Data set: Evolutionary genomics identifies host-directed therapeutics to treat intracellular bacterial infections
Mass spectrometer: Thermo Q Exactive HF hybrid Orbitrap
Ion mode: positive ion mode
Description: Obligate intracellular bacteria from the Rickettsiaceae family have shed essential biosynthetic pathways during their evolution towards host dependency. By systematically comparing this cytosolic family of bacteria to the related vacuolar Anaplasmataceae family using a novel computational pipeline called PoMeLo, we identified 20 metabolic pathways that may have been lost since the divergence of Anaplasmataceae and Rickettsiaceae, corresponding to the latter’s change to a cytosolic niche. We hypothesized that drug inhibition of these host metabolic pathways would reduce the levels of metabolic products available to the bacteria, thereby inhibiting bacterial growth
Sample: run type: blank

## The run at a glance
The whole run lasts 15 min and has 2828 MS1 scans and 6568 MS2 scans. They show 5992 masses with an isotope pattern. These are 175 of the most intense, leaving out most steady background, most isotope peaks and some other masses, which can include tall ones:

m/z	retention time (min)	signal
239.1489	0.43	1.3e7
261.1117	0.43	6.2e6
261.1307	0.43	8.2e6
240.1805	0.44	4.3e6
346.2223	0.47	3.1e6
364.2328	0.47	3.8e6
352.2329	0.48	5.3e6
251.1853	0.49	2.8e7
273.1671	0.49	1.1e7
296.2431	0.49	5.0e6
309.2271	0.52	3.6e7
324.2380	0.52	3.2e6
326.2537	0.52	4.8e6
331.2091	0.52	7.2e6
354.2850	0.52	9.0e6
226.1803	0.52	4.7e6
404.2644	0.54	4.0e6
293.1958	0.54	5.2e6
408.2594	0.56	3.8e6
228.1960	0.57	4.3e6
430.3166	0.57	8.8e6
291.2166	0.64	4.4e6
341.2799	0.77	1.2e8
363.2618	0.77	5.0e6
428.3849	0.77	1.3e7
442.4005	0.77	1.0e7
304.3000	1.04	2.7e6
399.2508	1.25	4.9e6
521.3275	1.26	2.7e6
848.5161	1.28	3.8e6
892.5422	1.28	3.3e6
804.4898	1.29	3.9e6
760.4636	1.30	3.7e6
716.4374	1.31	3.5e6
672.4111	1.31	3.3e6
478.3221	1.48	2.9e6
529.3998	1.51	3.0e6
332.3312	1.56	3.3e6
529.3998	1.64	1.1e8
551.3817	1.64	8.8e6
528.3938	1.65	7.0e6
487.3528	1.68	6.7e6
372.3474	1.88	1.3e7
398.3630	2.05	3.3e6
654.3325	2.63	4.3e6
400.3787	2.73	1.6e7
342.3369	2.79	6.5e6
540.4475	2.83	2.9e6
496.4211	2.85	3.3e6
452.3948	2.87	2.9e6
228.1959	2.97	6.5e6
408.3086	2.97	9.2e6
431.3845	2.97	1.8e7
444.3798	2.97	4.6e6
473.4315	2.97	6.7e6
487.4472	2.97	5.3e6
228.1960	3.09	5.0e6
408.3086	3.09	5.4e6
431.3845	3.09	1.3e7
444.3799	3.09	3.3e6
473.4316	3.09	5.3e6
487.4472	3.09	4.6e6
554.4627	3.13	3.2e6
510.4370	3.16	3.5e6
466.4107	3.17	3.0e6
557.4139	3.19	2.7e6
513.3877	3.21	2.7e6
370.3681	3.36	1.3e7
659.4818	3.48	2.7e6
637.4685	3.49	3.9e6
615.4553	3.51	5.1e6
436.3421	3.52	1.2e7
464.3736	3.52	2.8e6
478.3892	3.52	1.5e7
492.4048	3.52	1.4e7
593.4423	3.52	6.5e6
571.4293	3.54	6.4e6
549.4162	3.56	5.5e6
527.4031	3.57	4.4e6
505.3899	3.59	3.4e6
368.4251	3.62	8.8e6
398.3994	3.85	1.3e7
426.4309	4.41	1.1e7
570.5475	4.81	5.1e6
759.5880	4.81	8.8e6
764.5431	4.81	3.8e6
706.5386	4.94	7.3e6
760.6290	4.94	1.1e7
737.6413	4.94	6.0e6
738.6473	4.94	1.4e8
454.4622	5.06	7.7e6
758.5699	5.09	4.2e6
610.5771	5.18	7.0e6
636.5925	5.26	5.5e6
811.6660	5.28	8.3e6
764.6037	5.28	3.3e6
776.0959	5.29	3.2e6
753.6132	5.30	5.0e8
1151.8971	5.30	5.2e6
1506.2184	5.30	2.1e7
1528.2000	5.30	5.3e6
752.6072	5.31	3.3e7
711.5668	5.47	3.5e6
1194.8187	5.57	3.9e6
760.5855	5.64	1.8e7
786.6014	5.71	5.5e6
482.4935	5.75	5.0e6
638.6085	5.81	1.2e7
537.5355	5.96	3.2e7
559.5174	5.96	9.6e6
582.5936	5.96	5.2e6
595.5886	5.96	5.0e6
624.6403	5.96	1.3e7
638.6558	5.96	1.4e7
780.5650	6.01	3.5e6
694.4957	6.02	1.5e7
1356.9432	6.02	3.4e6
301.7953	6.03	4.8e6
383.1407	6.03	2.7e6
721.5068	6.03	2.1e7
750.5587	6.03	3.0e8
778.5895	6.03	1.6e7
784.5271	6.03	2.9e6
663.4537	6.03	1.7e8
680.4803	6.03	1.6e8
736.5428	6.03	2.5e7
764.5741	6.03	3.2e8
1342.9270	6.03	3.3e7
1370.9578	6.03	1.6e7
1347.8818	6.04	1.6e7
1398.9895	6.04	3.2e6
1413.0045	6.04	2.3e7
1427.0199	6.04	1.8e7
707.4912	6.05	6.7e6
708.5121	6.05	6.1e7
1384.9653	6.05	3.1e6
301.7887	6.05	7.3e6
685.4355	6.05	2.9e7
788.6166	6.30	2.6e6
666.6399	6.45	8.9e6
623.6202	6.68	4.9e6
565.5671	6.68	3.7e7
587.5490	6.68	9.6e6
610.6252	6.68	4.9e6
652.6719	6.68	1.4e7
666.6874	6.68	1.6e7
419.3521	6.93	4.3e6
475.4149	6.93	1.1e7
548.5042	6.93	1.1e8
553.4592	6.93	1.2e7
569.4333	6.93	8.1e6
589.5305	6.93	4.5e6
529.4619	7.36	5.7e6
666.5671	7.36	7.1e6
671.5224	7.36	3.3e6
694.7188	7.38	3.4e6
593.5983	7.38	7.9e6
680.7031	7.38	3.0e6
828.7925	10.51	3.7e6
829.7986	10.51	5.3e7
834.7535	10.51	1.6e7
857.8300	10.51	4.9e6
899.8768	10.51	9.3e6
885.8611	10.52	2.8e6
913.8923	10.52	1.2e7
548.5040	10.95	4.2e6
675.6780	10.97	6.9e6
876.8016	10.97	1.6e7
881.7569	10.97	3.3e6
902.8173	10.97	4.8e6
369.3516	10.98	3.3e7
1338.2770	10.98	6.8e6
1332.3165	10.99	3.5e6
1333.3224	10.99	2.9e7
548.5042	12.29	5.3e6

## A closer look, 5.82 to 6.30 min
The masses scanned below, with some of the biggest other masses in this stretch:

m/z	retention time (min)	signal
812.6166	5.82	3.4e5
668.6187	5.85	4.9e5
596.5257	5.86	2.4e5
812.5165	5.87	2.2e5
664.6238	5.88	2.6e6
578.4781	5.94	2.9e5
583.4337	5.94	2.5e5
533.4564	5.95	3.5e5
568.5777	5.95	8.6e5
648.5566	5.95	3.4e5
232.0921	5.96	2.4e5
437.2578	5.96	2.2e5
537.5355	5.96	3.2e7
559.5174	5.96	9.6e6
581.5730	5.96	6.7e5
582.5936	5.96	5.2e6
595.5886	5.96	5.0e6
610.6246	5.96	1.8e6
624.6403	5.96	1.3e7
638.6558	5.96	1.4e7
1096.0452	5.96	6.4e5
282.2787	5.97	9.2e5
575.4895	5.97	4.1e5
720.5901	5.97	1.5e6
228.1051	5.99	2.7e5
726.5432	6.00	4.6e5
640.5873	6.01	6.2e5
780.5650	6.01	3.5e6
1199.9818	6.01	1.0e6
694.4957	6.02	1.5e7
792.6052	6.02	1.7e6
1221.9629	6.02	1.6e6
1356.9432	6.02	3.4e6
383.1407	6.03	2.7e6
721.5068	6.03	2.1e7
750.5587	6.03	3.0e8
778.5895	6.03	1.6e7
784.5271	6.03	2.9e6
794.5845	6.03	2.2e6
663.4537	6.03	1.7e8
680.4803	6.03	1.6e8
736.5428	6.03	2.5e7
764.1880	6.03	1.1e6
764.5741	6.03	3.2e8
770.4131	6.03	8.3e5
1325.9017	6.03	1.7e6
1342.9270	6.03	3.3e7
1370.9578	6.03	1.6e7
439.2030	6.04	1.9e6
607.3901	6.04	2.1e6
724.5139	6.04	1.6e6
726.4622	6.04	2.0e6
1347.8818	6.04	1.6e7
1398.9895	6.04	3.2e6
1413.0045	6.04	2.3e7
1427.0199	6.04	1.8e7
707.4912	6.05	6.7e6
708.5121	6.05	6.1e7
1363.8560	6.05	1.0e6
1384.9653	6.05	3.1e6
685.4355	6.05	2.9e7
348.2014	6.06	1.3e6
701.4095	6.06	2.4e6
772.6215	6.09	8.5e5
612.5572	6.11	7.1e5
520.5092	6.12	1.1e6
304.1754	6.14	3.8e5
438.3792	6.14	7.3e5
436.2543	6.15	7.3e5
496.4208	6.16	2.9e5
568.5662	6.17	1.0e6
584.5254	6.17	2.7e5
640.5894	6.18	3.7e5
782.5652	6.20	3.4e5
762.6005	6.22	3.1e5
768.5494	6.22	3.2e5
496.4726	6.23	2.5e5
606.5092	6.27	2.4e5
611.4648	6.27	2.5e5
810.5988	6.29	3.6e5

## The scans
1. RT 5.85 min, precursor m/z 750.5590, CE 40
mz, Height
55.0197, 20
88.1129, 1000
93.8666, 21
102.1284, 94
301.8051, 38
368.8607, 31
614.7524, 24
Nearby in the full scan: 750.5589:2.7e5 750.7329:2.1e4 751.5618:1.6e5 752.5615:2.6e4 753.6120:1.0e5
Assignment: Ranked ion formulas (unconfirmed): C47H77NO4P+, score 0.25. Low-mass fragments fit 102.1284 C6H16N+, 88.1129 C5H14N+.

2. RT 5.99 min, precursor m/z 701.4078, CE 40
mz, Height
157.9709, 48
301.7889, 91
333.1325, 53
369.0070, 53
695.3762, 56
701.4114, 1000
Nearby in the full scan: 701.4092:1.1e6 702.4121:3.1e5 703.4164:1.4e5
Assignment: Composition C42H63KO4P+; not identified further. This ion alone may not settle the call.

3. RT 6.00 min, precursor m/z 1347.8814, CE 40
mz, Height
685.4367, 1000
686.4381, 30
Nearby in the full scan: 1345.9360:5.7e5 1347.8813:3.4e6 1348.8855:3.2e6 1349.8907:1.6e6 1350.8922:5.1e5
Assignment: Elutes with scan 2, and together they fit one molecule, C42H63O4P, as [M+K]+ there and [2M+Na]+ here. The ion is then C84H126NaO8P2+.

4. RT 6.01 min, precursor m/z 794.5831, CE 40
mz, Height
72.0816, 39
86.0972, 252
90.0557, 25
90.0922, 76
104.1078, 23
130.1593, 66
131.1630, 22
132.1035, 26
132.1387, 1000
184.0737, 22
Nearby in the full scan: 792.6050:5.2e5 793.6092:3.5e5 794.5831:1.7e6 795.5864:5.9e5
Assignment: Low-mass fragments fit 132.1387 C7H18NO+, 90.0922 C4H12NO+, 86.0972 C5H12N+.

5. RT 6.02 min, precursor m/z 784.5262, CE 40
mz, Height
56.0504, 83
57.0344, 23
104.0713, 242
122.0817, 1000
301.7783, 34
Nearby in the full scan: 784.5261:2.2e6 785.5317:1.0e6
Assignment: Low-mass fragments fit 122.0817 C4H12NO3+, 104.0713 C4H10NO2+.

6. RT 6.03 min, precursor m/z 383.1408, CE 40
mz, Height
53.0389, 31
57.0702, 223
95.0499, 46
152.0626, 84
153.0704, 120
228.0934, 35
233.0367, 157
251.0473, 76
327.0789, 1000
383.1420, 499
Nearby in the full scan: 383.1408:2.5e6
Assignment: Composition C22H24O4P+; not identified further.

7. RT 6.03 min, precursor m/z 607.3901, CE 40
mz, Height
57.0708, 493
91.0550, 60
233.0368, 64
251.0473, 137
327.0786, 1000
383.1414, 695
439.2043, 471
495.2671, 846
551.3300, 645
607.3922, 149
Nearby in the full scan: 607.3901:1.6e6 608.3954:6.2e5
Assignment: Ion C38H56O4P+, likely [M+H]+ of C38H55O4P; structure open.

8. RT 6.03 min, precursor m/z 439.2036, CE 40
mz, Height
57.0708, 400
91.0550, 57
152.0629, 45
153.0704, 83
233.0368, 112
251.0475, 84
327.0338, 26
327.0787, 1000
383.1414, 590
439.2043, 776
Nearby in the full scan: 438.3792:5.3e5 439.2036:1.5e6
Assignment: Ion C26H32O4P+, likely [M+H]+ of C26H31O4P; structure open.

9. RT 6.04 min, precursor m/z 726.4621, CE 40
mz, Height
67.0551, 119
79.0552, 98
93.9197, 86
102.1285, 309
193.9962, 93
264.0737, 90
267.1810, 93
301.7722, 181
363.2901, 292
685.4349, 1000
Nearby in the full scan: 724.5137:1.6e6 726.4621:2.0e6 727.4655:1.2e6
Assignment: Low-mass fragments fit 102.1285 C6H16N+, 79.0552 C6H7+, 67.0551 C5H7+.

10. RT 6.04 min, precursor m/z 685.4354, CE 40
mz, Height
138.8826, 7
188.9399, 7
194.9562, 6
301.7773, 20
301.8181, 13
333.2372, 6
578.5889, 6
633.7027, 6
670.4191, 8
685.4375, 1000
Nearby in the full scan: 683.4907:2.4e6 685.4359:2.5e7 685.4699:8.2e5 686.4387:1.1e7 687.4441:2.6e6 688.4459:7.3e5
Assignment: Comes out with scan 2, and the two masses fit one molecule, C42H63O4P, as [M+K]+ there and [M+Na]+ here. The ion is then C42H63NaO4P+.

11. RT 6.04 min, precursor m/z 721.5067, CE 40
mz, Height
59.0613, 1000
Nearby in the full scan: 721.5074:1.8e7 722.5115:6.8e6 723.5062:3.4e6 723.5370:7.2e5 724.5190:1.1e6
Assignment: Ion formula probably C44H70N2O4P+. This ion alone may not settle the call.
Peak assignments: 59.0613 = C2H7N2+

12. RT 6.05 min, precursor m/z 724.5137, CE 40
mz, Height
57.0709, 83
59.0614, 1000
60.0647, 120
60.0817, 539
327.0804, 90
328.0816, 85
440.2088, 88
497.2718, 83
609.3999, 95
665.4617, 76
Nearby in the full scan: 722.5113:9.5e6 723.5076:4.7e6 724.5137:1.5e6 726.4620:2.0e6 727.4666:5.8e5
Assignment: Low-mass fragments fit 60.0817 C3H10N+.

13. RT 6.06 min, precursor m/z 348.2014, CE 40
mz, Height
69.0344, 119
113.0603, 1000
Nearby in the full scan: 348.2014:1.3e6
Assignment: [M+NH4]+ of C16H26O7; a weak lead is Tetraethylene glycol dimethacrylate, C=C(C)C(=O)OCCOCCOCCOCCOC(=O)C(=C)C or something close to it. Likely class: Carboxylic acids and derivatives.
Chance of each structure for C16H26O7 [M+NH4]+: 33% Tetraethylene glycol dimethacrylate, C=C(C)C(=O)OCCOCCOCCOCCOC(=O)C(=C)C | 4% C=C(C)C(=O)OCCOCC(OCC)OCCOC(=O)C(=C)C | 63% something else
Peak assignments: 113.0603 = C6H9O2+ | 69.0344 = C4H5O+

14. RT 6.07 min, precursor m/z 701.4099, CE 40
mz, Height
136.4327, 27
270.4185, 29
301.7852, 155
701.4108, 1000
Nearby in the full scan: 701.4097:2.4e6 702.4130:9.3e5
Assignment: Composition C42H63KO4P+; not identified further. This ion alone may not settle the call.

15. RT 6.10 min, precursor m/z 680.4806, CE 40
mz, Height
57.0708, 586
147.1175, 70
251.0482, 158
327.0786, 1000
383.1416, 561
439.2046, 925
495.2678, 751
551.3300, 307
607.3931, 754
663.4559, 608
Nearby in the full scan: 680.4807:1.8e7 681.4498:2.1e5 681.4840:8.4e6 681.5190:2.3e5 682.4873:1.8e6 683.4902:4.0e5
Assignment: Elutes with scan 2, and the two masses fit one molecule, C42H63O4P, as [M+K]+ there and [M+NH4]+ here. That would make the ion C42H67NO4P+.
Peak assignments: 663.4559 = C42H64O4P+ | 607.3931 = C38H56O4P+ | 495.2678 = C30H40O4P+ | 251.0482 = C12H12O4P+ | 147.1175 = C11H15+ | 57.0708 = C4H9+

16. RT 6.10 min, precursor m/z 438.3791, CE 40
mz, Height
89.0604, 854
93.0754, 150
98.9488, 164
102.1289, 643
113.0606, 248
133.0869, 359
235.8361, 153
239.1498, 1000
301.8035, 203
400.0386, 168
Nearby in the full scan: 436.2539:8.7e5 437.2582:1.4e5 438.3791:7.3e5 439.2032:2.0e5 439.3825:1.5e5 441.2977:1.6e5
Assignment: Ion formula probably C23H52NO6+. Likely class: Organooxygen compounds.
Peak assignments: 239.1498 = C10H23O6+ | 113.0606 = C6H9O2+

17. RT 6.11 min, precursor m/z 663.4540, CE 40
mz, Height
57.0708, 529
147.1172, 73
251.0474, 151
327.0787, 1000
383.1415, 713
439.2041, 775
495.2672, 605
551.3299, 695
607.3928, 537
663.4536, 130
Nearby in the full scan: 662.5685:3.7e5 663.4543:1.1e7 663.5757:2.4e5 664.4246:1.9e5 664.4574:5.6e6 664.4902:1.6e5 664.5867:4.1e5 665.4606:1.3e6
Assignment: Appears at about the same time as scan 2, and the two masses fit one molecule, C42H63O4P, as [M+K]+ there and [M+H]+ here. Going by this scan only: Ranked ion formulas (unconfirmed): C44H59N2O3+, score 0.08.

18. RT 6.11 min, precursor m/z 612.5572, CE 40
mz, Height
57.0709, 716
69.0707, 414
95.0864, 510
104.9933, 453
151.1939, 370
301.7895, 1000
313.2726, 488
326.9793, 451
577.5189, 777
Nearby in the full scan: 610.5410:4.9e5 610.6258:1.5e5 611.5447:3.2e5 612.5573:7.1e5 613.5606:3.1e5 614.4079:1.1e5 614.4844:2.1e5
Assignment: Composition C37H74NO5+; not identified further.

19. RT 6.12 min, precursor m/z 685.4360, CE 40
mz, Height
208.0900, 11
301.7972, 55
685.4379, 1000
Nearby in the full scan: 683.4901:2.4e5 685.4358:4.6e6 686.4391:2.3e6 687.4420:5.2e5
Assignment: Appears at about the same time as scan 2, and together they fit one molecule, C42H63O4P, as [M+K]+ there and [M+Na]+ here. The ion is then C42H63NaO4P+.

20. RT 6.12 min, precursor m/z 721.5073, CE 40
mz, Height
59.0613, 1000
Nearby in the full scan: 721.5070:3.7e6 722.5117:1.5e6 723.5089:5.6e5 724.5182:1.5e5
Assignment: Ion formula probably C44H70N2O4P+. This ion alone may not settle the call.
Peak assignments: 59.0613 = C2H7N2+

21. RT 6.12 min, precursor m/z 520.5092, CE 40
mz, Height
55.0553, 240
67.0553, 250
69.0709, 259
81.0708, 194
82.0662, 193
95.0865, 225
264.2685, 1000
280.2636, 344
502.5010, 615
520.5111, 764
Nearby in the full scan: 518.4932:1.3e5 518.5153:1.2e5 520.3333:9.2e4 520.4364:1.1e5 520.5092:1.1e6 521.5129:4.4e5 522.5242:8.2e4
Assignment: Composition C34H66NO2+; not identified further.
Peak assignments: 520.5111 = C34H66NO2+ (precursor) | 502.5010 = C34H64NO+ | 95.0865 = C7H11+ | 82.0662 = C5H8N+ | 81.0708 = C6H9+ | 69.0709 = C5H9+ | 67.0553 = C5H7+ | 55.0553 = C4H7+

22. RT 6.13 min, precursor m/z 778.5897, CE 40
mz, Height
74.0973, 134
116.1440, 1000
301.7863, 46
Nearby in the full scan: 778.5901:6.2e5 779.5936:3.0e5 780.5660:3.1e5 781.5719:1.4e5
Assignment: Low-mass fragments fit 116.1440 C7H18N+, 74.0973 C4H12N+.

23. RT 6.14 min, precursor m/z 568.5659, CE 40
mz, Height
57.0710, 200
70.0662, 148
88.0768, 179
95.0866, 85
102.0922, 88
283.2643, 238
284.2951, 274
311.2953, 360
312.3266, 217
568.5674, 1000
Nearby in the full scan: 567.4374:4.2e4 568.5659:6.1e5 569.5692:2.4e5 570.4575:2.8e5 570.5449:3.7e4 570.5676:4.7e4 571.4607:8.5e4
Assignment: Composition C36H74NO3+; not identified further. Likely class: Fatty Acyls.
Peak assignments: 568.5674 = C36H74NO3+ (precursor) | 283.2643 = C18H35O2+ | 95.0866 = C7H11+ | 57.0710 = C4H9+

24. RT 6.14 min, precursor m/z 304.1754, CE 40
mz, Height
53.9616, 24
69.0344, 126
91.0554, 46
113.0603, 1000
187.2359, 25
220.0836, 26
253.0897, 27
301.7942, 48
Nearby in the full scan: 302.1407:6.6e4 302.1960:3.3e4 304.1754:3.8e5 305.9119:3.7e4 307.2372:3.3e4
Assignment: Likely C=C(C)C(=O)OCCOCCOCCOC(=O)C(=C)C (C14H22O6, [M+NH4]+). Likely class: Carboxylic acids and derivatives.
Chance of each structure for C14H22O6 [M+NH4]+: 74% C=C(C)C(=O)OCCOCCOCCOC(=O)C(=C)C | 26% something else
Peak assignments: 113.0603 = C6H9O2+ | 91.0554 = C7H7+ | 69.0344 = C4H5O+

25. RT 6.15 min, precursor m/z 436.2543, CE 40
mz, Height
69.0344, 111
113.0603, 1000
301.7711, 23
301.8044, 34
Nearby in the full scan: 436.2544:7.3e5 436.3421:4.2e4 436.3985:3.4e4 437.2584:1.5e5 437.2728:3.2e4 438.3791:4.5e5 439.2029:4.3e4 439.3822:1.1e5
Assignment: [M+NH4]+ of C20H34O9; best candidate, uncertain: C=C(C)C(=O)OCCOCCOCCOCCOCCOCCOC(=O)C(=C)C. Likely class: Carboxylic acids and derivatives.
Chance of each structure for C20H34O9 [M+NH4]+: 68% C=C(C)C(=O)OCCOCCOCCOCCOCCOCCOC(=O)C(=C)C | 32% something else
Peak assignments: 113.0603 = C6H9O2+ | 69.0344 = C4H5O+

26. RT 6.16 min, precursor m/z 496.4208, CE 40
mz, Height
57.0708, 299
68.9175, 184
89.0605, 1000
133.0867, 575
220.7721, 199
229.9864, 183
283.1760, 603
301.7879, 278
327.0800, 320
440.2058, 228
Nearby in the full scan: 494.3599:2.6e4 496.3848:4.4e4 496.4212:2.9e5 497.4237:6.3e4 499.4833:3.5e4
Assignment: Ion C26H58NO7+, likely [M+NH4]+ of C26H54O7; structure open.

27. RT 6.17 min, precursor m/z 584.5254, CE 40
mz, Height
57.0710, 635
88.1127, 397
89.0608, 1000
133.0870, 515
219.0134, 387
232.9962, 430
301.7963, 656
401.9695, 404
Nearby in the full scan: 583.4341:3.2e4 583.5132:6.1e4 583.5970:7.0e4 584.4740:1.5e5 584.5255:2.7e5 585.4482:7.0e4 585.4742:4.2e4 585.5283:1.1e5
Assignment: Ion formula probably C35H70NO5+.
Peak assignments: 88.1127 = C5H14N+ | 57.0710 = C4H9+

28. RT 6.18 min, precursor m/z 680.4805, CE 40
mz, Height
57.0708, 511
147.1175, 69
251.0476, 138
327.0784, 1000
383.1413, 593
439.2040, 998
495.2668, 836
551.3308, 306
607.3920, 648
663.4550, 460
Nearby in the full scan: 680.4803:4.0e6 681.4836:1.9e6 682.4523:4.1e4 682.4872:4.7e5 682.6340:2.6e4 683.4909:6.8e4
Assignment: Comes out with scan 2, and together they fit one molecule, C42H63O4P, as [M+K]+ there and [M+NH4]+ here. That would make the ion C42H67NO4P+.

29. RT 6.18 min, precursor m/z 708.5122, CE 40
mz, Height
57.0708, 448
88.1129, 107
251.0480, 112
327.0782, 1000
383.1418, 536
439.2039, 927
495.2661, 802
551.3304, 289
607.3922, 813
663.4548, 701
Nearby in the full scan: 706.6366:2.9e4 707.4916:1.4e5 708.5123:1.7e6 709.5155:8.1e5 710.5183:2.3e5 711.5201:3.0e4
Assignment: Low-mass fragments fit 88.1129 C5H14N+.

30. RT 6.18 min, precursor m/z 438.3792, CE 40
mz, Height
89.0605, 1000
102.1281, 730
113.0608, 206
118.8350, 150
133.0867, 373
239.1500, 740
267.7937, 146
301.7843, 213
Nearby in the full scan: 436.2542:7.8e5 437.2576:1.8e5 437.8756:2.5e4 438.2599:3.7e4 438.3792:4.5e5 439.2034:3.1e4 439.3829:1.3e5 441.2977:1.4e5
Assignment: Ion formula probably C23H52NO6+. Likely class: Organooxygen compounds.
Peak assignments: 239.1500 = C10H23O6+ | 113.0608 = C6H9O2+

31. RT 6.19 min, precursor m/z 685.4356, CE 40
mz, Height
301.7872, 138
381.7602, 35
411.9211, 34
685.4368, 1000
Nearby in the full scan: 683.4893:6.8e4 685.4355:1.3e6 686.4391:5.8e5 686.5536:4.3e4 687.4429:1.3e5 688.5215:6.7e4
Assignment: Appears at about the same time as scan 2, and together they fit one molecule, C42H63O4P, as [M+K]+ there and [M+Na]+ here. That would make the ion C42H63NaO4P+.

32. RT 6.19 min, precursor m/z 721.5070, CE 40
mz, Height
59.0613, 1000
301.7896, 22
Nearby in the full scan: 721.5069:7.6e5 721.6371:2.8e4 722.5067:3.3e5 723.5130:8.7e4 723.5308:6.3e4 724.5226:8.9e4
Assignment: Ion formula probably C44H70N2O4P+. This ion alone may not settle the call.
Peak assignments: 59.0613 = C2H7N2+

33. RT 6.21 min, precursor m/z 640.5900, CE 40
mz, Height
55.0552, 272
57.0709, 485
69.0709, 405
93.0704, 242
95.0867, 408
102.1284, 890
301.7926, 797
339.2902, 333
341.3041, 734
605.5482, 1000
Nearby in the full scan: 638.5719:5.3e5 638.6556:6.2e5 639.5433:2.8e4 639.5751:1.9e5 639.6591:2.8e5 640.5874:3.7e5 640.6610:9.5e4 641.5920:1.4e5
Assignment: Composition C39H78NO5+; not identified further.

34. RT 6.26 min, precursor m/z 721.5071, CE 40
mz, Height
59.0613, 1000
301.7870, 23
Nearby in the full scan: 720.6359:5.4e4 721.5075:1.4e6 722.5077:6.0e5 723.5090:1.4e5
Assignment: Ion formula probably C44H70N2O4P+. This ion alone may not settle the call.
Peak assignments: 59.0613 = C2H7N2+

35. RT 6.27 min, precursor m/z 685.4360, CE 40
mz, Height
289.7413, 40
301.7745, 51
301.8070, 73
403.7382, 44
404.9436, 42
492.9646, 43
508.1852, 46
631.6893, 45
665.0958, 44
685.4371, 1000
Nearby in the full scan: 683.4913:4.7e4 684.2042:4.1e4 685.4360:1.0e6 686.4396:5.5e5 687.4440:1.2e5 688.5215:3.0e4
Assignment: This mass peaks at the same time as that of scan 2, and the two masses fit one molecule, C42H63O4P, as [M+K]+ there and [M+Na]+ here. That would make the ion C42H63NaO4P+.

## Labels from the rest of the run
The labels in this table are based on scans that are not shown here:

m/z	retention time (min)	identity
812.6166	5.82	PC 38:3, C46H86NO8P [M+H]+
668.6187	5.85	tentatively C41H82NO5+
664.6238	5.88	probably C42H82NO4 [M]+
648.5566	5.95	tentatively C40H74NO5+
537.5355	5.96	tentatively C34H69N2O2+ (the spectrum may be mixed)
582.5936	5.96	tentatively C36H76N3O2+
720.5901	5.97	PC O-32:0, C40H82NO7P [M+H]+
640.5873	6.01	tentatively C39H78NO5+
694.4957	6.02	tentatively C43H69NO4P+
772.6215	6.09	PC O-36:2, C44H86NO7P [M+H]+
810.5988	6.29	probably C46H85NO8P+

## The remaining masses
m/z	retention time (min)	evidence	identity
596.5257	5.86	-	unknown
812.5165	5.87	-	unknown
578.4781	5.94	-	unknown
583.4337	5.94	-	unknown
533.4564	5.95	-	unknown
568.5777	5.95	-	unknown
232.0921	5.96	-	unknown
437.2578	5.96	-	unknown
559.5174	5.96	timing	probably [M+Na]+ of the molecule that gives 537.5355 (tentatively C34H68N2O2)
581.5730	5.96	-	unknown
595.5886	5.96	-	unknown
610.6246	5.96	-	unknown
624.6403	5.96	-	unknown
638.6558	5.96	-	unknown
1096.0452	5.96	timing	probably [2M+Na]+ of the molecule that gives 537.5355 (tentatively C34H68N2O2)
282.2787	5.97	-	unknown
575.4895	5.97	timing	probably [M+K]+ of the molecule that gives 537.5355 (tentatively C34H68N2O2)
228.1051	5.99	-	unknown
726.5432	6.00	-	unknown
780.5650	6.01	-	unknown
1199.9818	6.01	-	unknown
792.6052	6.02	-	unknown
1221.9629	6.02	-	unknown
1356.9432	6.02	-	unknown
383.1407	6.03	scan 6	probably C22H24O4P+
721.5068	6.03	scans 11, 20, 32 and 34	tentatively C44H70N2O4P+
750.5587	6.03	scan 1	unknown
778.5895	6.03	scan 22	unknown
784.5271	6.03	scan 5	unknown
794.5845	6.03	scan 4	unknown
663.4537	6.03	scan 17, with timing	probably [M+H]+ of the molecule that gives 680.4803 (tentatively C42H63O4P)
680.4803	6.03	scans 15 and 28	tentatively C42H67NO4P+, which with 663.4537, 685.4355, 1325.9017, 1347.8818, 1342.9270 and 1363.8560 fits [M+NH4]+ of C42H63O4P
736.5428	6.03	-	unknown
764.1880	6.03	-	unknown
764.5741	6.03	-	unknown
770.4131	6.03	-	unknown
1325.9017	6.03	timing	probably [2M+H]+ of the molecule that gives 680.4803 (tentatively C42H63O4P)
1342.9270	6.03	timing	probably [2M+NH4]+ of the molecule that gives 680.4803 (tentatively C42H63O4P)
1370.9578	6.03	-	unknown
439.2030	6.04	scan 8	probably C26H31O4P [M+H]+
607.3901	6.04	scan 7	probably C38H55O4P [M+H]+
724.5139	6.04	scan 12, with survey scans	probably an isotope peak of 721.5068
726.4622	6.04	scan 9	unknown
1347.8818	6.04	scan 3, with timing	probably [2M+Na]+ of the molecule that gives 680.4803 (tentatively C42H63O4P)
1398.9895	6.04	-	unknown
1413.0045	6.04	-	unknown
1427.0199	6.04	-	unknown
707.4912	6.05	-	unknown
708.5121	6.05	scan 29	unknown
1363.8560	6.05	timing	probably [2M+K]+ of the molecule that gives 680.4803 (tentatively C42H63O4P)
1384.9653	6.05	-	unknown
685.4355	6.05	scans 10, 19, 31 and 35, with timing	probably [M+Na]+ of the molecule that gives 680.4803 (tentatively C42H63O4P)
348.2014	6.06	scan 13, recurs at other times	tentatively Tetraethylene glycol dimethacrylate or an isomer, C16H26O7 [M+NH4]+, usually a lab contaminant (perhaps background, or a peak's tail)
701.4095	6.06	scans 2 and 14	probably C42H63KO4P+
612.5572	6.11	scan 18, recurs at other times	probably C37H74NO5+ (perhaps background, or a peak's tail)
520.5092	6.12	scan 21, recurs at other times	C34H66NO2+ (perhaps background, or a peak's tail)
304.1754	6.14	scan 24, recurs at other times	likely C=C(C)C(=O)OCCOCCOCCOC(=O)C(=C)C, C14H22O6 [M+NH4]+, usually a lab contaminant (perhaps background, or a peak's tail)
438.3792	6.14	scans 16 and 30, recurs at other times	tentatively C23H52NO6+ (perhaps background, or a peak's tail)
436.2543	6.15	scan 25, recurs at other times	tentatively C=C(C)C(=O)OCCOCCOCCOCCOCCOCCOC(=O)C(=C)C, C20H34O9 [M+NH4]+, usually a lab contaminant (perhaps background, or a peak's tail)
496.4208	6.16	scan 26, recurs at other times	probably C26H54O7 [M+NH4]+ (perhaps background, or a peak's tail)
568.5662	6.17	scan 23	C36H74NO3+
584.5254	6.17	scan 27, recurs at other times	tentatively C35H70NO5+ (perhaps background, or a peak's tail)
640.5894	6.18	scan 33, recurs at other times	probably C39H78NO5+ (perhaps background, or a peak's tail)
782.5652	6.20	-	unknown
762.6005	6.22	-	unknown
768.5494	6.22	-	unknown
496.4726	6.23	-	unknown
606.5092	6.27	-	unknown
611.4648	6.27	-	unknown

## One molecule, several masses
- At 5.96 min, 4 masses probably come from one molecule, C34H68N2O2: 537.5355 [M+H]+, 559.5174 [M+Na]+, 575.4895 [M+K]+ and 1096.0452 [2M+Na]+.
- At 6.03 min, 7 masses probably come from one molecule, C42H63O4P: 680.4803 [M+NH4]+, 663.4537 [M+H]+, 685.4355 [M+Na]+, 1325.9017 [2M+H]+, 1347.8818 [2M+Na]+, 1342.9270 [2M+NH4]+ and 1363.8560 [2M+K]+.